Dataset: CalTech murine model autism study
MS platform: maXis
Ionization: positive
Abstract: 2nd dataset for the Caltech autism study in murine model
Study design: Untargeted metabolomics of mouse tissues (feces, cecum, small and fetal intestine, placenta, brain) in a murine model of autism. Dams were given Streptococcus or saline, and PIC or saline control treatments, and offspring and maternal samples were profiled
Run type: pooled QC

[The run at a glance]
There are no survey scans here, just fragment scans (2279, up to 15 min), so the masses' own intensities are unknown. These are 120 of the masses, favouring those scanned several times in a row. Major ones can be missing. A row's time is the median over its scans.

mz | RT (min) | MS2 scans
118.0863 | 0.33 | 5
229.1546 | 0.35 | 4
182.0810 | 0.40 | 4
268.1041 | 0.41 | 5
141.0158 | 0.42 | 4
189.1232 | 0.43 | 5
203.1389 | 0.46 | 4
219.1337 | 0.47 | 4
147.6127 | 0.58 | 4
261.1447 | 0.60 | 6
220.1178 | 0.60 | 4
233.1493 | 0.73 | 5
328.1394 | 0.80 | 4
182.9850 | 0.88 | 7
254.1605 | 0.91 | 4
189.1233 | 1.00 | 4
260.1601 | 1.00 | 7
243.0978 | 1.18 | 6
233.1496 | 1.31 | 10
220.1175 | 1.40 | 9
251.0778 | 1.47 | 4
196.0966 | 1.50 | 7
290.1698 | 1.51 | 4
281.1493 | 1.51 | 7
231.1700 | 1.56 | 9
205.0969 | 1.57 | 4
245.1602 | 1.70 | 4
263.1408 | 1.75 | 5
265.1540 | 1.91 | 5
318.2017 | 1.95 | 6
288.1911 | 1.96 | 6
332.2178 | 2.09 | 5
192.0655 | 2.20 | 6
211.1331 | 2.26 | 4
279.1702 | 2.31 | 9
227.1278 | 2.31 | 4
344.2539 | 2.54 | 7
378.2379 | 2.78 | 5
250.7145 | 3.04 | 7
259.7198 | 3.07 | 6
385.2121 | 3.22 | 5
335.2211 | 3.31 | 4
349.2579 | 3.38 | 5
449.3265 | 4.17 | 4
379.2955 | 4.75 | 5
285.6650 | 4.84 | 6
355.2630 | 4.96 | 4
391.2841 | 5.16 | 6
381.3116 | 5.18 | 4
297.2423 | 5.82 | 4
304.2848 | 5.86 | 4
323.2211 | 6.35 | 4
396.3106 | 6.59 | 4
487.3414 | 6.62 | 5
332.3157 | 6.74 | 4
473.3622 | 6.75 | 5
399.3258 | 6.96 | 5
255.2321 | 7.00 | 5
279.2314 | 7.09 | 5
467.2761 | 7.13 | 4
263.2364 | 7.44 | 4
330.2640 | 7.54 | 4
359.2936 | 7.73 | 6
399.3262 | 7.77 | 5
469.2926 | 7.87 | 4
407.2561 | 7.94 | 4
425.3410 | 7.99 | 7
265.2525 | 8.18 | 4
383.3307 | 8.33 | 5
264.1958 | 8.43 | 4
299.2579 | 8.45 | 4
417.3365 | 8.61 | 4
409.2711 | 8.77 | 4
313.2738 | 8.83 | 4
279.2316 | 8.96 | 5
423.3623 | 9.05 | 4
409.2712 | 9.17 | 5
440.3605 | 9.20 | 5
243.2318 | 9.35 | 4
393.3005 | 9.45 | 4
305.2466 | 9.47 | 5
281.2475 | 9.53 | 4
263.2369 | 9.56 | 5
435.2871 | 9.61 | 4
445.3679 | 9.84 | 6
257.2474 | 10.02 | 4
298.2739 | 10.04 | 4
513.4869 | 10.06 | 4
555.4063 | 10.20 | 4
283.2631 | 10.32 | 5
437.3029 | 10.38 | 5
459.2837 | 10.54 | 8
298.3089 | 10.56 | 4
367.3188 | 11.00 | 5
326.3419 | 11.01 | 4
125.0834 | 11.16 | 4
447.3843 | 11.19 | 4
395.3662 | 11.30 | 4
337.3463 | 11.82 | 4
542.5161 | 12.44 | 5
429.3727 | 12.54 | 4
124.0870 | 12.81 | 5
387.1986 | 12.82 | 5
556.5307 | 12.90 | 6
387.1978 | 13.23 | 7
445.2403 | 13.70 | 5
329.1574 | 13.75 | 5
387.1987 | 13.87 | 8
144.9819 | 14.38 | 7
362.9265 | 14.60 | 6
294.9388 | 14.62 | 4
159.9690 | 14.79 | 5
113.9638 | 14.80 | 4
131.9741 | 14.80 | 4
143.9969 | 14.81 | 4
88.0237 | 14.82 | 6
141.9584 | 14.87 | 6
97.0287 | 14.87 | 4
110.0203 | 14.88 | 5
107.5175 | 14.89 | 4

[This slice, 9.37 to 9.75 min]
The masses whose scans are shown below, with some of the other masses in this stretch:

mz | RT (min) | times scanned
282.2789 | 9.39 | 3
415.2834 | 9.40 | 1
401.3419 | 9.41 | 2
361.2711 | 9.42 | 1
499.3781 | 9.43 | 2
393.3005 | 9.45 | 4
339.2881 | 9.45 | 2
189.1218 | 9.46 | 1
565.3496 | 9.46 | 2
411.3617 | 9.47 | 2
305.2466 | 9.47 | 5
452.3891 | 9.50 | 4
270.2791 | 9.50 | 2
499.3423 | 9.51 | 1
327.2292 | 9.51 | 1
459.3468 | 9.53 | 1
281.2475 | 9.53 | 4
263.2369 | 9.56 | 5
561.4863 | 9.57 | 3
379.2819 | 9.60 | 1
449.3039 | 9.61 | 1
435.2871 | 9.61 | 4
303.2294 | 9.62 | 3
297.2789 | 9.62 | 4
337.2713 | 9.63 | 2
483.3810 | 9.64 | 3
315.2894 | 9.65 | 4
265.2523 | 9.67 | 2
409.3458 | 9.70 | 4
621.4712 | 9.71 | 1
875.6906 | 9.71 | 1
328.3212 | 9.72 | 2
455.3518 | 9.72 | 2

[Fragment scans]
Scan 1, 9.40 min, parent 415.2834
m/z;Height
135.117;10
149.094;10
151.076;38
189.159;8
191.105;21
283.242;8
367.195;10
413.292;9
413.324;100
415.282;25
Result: Best ion formula, uncertain: C26H39O4+. Much of the strong signal is not assigned to this ion.

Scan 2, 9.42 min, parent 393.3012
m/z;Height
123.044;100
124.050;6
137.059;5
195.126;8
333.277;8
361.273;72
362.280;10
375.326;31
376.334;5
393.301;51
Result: Composition C24H41O4+; not identified further. This scan alone may not settle the call. (p = 0.90).
Ranked candidates for C24H40O4 [M+H]+:
  Muqubilin, CC(=CCCC1(C)CCC(C(C)C(=O)O)OO1)CCC1=C(C)CCCC1(C)C (0.12)
  other (0.88)
Assigned peaks:
  m/z 393.301 C24H41O4+ (precursor)
  m/z 361.273 C23H37O3+ (loss of CH4O)
  m/z 333.277 C22H37O2+ (loss of C2H4O2)
  m/z 137.059 C8H9O2+
  m/z 123.044 C7H7O2+

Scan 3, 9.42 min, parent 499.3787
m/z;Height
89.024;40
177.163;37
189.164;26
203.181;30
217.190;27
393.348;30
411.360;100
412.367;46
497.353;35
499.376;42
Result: Best ion formula, uncertain: C32H51O4+.

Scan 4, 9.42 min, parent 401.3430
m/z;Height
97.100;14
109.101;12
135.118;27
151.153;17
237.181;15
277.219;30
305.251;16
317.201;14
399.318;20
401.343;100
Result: Composition C27H45O2+; not identified further. This scan alone may not settle the call.

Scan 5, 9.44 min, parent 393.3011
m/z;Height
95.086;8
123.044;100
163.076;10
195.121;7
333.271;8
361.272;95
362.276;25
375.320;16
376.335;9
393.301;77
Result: Best ion formula, uncertain: C24H41O4+. This scan alone may not settle the call. (p = 0.90).
Ranked candidates for C24H40O4 [M+H]+:
  Muqubilin, CC(=CCCC1(C)CCC(C(C)C(=O)O)OO1)CCC1=C(C)CCCC1(C)C (0.12)
  other (0.88)
Assigned peaks:
  m/z 393.301 C24H41O4+ (precursor)
  m/z 361.272 C23H37O3+ (loss of CH4O)
  m/z 163.076 C10H11O2+
  m/z 123.044 C7H7O2+
  m/z 95.086 C7H11+

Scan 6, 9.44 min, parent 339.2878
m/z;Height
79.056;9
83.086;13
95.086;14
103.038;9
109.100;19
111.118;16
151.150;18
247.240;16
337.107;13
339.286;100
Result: By mass alone: 95.086 C7H11+, 83.086 C6H11+. Formula: undetermined. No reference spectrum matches.

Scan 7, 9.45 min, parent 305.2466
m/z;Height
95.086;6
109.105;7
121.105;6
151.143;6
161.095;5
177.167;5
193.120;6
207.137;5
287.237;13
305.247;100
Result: Composition C20H33O2+; not identified further.

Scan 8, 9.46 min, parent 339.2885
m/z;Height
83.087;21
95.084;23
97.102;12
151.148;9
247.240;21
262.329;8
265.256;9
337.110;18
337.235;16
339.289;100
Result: Best ion formula, uncertain: C21H39O3+.

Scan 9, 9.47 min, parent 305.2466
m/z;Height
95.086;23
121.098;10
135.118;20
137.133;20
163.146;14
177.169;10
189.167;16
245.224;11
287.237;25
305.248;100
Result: Composition C20H33O2+; not identified further.

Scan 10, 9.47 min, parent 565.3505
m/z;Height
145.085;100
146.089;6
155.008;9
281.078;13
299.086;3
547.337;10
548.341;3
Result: Likely formula C28H53O9P ([M+H]+, ion C28H54O9P+). (p = 0.98).
Assigned peaks:
  m/z 547.337 C28H52O8P+ (loss of H2O)
  m/z 281.078 C10H18O7P+
  m/z 145.085 C7H13O3+

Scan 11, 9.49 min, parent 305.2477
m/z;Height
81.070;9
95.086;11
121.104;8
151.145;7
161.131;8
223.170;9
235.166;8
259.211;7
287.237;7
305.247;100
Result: Composition C20H33O2+; not identified further.

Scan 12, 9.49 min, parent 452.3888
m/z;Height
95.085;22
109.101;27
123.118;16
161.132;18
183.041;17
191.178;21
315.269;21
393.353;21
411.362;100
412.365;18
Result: Formula candidates: C31H50NO+ 0.69. If right, neutral C31H49NO, [M+H]+. Under C31H50NO+: fragments: 411.362 C29H47O+, 393.353 C29H45+, 315.269 C22H35O+, 161.132 C12H17+, 123.118 C9H15+, 109.101 C8H13+, 95.085 C7H11+. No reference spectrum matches.

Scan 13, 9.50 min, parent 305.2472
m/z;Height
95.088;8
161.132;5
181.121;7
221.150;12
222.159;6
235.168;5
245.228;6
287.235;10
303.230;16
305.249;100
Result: Composition C20H33O2+; not identified further.

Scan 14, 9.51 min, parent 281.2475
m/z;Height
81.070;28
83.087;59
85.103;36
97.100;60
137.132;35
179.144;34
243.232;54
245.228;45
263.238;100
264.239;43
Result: Composition C18H33O2+; not identified further.

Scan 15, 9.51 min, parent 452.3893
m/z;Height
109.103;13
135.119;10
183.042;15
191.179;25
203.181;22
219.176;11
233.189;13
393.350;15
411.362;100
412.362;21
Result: Formula candidates: C31H50NO+ 0.60. If right, neutral C31H49NO, [M+H]+. Under C31H50NO+: fragments: 411.362 C29H47O+, 393.350 C29H45+, 191.179 C14H23+. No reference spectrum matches.

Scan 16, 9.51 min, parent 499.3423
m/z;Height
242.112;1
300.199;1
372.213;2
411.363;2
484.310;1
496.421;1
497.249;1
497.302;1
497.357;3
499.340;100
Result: Formula: undetermined. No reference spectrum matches.

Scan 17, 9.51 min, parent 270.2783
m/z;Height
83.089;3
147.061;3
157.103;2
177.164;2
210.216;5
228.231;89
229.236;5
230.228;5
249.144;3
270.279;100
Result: Composition C17H36NO+; not identified further. This scan alone may not settle the call.

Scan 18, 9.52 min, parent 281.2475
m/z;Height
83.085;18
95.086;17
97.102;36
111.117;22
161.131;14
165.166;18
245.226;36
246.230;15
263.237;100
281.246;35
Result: Likely formula C18H32O2 ([M+H]+, ion C18H33O2+). (p = 0.81).
Assigned peaks:
  m/z 281.246 C18H33O2+ (precursor)
  m/z 263.237 C18H31O+ (loss of H2O)
  m/z 245.226 C18H29+ (loss of 2 H2O)
  m/z 111.117 C8H15+
  m/z 97.102 C7H13+
  m/z 95.086 C7H11+
  m/z 83.085 C6H11+

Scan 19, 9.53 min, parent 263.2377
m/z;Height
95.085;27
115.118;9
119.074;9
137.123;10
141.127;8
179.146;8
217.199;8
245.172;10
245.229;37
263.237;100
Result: Best ion formula, uncertain: C18H31O+.

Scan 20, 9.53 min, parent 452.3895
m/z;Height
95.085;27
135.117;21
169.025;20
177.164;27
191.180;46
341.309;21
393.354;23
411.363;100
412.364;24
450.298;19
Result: Best ion formula, uncertain: C31H50NO+. This ion alone may not settle the call. (p = 0.58).
Assigned peaks:
  m/z 411.363 C29H47O+ (loss of C2H3N)
  m/z 341.309 C24H39N+•
  m/z 191.180 C14H23+
  m/z 177.164 C13H21+
  m/z 135.117 C10H15+
  m/z 95.085 C7H11+

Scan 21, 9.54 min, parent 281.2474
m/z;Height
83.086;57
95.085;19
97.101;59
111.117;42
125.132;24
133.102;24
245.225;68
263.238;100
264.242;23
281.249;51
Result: Mass differences fit H2O to 263.238. By mass alone: 125.132 C9H17+, 111.117 C8H15+, 97.101 C7H13+, 95.085 C7H11+, 83.086 C6H11+. Formula: undetermined. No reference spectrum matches.

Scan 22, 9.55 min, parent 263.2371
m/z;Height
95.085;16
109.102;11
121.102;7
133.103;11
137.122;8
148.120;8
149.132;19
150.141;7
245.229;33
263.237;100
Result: Composition C18H31O+; not identified further.

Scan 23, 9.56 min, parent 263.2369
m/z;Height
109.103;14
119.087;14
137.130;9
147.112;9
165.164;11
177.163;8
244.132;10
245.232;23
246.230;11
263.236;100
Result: Composition C18H31O+; not identified further.

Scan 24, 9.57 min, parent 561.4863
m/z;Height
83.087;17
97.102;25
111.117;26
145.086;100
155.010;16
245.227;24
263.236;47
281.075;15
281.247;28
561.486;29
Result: Comes out with scan 18, and the two masses fit one molecule, C18H32O2, as [M+H]+ there and [2M+H]+ here. The ion is then C36H65O4+.
Assigned peaks:
  m/z 561.486 C36H65O4+ (precursor)
  m/z 281.247 C18H33O2+
  m/z 263.236 C18H31O+
  m/z 245.227 C18H29+
  m/z 145.086 C7H13O3+
  m/z 111.117 C8H15+
  m/z 97.102 C7H13+

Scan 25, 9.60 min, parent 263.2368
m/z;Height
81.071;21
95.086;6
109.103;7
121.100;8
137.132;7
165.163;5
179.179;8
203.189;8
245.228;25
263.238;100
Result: Composition C18H31O+; not identified further.

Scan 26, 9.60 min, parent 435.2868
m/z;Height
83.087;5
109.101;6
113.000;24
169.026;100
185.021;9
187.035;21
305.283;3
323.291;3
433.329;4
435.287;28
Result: Likely formula C22H43O6P ([M+H]+, ion C22H44O6P+). This scan alone may not settle the call. (p = 0.90).
Ranked candidates for C22H43O6P [M+H]+:
  CCCCCCCCC=CCCCCCCC=COCC(O)COP(=O)(O)OC (in silico) (0.13)
  other (0.87)
Assigned peaks:
  m/z 435.287 C22H44O6P+ (precursor)
  m/z 185.021 C4H10O6P+
  m/z 169.026 C4H10O5P+
  m/z 113.000 CH6O4P+
  m/z 109.101 C8H13+

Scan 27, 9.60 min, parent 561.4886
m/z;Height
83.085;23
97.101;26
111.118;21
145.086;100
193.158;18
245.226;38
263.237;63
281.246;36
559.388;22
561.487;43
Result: Appears at about the same time as scan 18, and the two masses fit one molecule, C18H32O2, as [M+H]+ there and [2M+H]+ here. That would make the ion C36H65O4+.
Assigned peaks:
  m/z 561.487 C36H65O4+ (precursor)
  m/z 263.237 C18H31O+
  m/z 245.226 C18H29+
  m/z 193.158 C13H21O+
  m/z 145.086 C7H13O3+
  m/z 111.118 C8H15+
  m/z 97.101 C7H13+
  m/z 83.085 C6H11+

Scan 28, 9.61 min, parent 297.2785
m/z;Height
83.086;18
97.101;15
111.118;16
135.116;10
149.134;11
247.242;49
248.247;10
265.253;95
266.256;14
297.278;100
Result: Probably FA 18:1 methyl ester, C19H36O2, as [M+H]+. (p = 0.80).
Assigned peaks:
  m/z 297.278 C19H37O2+ (precursor)
  m/z 265.253 C18H33O+ (loss of CH4O)
  m/z 247.242 C18H31+
  m/z 135.116 C10H15+
  m/z 97.101 C7H13+
  m/z 83.086 C6H11+

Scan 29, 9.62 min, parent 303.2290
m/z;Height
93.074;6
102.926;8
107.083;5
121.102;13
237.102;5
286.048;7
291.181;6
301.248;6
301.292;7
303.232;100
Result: Comes out with scan 18, and the two masses fit one molecule, C18H32O2, as [M+H]+ there and [M+Na]+ here. Going by this scan only: Formula: undetermined. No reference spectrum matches.

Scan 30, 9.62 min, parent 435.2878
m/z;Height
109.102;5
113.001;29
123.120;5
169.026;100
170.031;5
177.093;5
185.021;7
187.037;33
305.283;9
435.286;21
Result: Likely formula C22H43O6P ([M+H]+, ion C22H44O6P+). This scan alone may not settle the call. (p = 0.80).
Ranked candidates for C22H43O6P [M+H]+:
  CCCCCCCCC=CCCCCCCC=COCC(O)COP(=O)(O)OC (in silico) (0.11)
  other (0.89)
Assigned peaks:
  m/z 435.286 C22H44O6P+ (precursor)
  m/z 305.283 C21H37O+
  m/z 187.037 C4H12O6P+
  m/z 185.021 C4H10O6P+
  m/z 169.026 C4H10O5P+
  m/z 109.102 C8H13+

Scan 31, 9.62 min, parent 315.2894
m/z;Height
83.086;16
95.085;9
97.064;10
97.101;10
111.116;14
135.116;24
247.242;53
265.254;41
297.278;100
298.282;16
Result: Likely formula C19H38O3 ([M+H]+, ion C19H39O3+). (p = 0.96).
Ranked candidates for C19H38O3 [M+H]+:
  methyl 10-hydroxyoctadecanoate, CCCCCCCCC(O)CCCCCCCCC(=O)OC (0.15)
  methyl 11-hydroxyoctadecanoate, CCCCCCCC(O)CCCCCCCCCC(=O)OC (0.11)
  Methyl 12-hydroxyoctadecanoate, CCCCCCC(O)CCCCCCCCCCC(=O)OC (0.09)
  methyl 13-hydroxyoctadecanoate, CCCCCC(O)CCCCCCCCCCCC(=O)OC (0.09)
  methyl (9R)-9-hydroxyoctadecanoate, CCCCCCCCCC(O)CCCCCCCC(=O)OC (0.09)
  other (0.47)
Assigned peaks:
  m/z 297.278 C19H37O2+ (loss of H2O)
  m/z 265.254 C18H33O+
  m/z 247.242 C18H31+
  m/z 135.116 C10H15+
  m/z 111.116 C8H15+
  m/z 97.101 C7H13+
  m/z 97.064 C6H9O+
  m/z 95.085 C7H11+
  m/z 83.086 C6H11+

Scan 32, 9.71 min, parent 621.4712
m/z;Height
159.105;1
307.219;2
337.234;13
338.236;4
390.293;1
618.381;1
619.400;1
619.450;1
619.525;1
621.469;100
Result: Best ion formula, uncertain: C35H66NaO7+. This scan alone may not settle the call. (p = 0.71).
Assigned peaks:
  m/z 621.469 C35H66NaO7+ (precursor)
  m/z 337.234 C18H34NaO4+

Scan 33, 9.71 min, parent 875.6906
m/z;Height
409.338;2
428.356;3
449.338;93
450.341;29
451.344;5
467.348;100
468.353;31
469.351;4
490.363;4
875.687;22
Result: Best ion formula, uncertain: C58H92NaO4+. This ion alone may not settle the call. (p = 0.76).
Assigned peaks:
  m/z 875.687 C58H92NaO4+ (precursor)
  m/z 467.348 C29H48NaO3+
  m/z 449.338 C29H46NaO2+

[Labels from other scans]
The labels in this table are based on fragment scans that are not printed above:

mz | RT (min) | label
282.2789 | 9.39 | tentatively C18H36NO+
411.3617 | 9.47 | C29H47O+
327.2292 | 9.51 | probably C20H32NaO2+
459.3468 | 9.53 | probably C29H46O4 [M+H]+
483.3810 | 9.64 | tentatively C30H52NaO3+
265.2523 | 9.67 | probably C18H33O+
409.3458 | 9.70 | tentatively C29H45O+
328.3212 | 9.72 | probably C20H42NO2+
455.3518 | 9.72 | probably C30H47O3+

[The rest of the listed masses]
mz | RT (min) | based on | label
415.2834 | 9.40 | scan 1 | tentatively C26H39O4+ (the spectrum may be mixed)
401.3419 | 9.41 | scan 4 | probably C27H45O2+
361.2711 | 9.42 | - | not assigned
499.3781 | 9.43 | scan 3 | tentatively C32H51O4+
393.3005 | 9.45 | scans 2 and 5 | probably C24H41O4+
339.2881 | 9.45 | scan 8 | tentatively C21H39O3+
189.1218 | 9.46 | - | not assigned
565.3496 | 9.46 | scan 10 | probably C28H53O9P [M+H]+
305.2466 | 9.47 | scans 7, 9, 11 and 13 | probably C20H33O2+
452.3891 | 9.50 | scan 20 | tentatively C31H50NO+
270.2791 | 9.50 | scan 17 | probably C17H36NO+
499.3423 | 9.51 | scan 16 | not assigned
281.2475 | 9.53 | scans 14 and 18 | probably C18H32O2 [M+H]+
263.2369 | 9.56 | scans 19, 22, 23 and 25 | tentatively C18H31O+
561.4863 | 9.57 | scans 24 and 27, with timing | probably [2M+H]+ of the molecule that gives 281.2475 (C18H32O2)
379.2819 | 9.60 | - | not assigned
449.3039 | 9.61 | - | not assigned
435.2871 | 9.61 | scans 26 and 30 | probably C22H43O6P [M+H]+
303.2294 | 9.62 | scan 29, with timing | probably [M+Na]+ of the molecule that gives 281.2475 (C18H32O2)
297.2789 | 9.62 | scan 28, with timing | likely FA 18:1 methyl ester, C19H36O2 [M+H]+, though it may just be [M+H-H2O]+ of the molecule that gives 315.2894 (C19H38O3)
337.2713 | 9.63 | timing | probably [M+Na]+ of the molecule that gives 315.2894 (C19H38O3)
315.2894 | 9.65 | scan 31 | probably C19H38O3 [M+H]+
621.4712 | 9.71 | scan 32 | tentatively C35H66NaO7+
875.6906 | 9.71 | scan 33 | tentatively C58H92NaO4+

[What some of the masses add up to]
- At 9.53 min, 3 masses probably come from one molecule, C18H32O2: 281.2475 [M+H]+, 303.2294 [M+Na]+ and 561.4863 [2M+H]+.
- At 9.65 min, 2 masses probably come from one molecule, C19H38O3: 315.2894 [M+H]+ and 337.2713 [M+Na]+.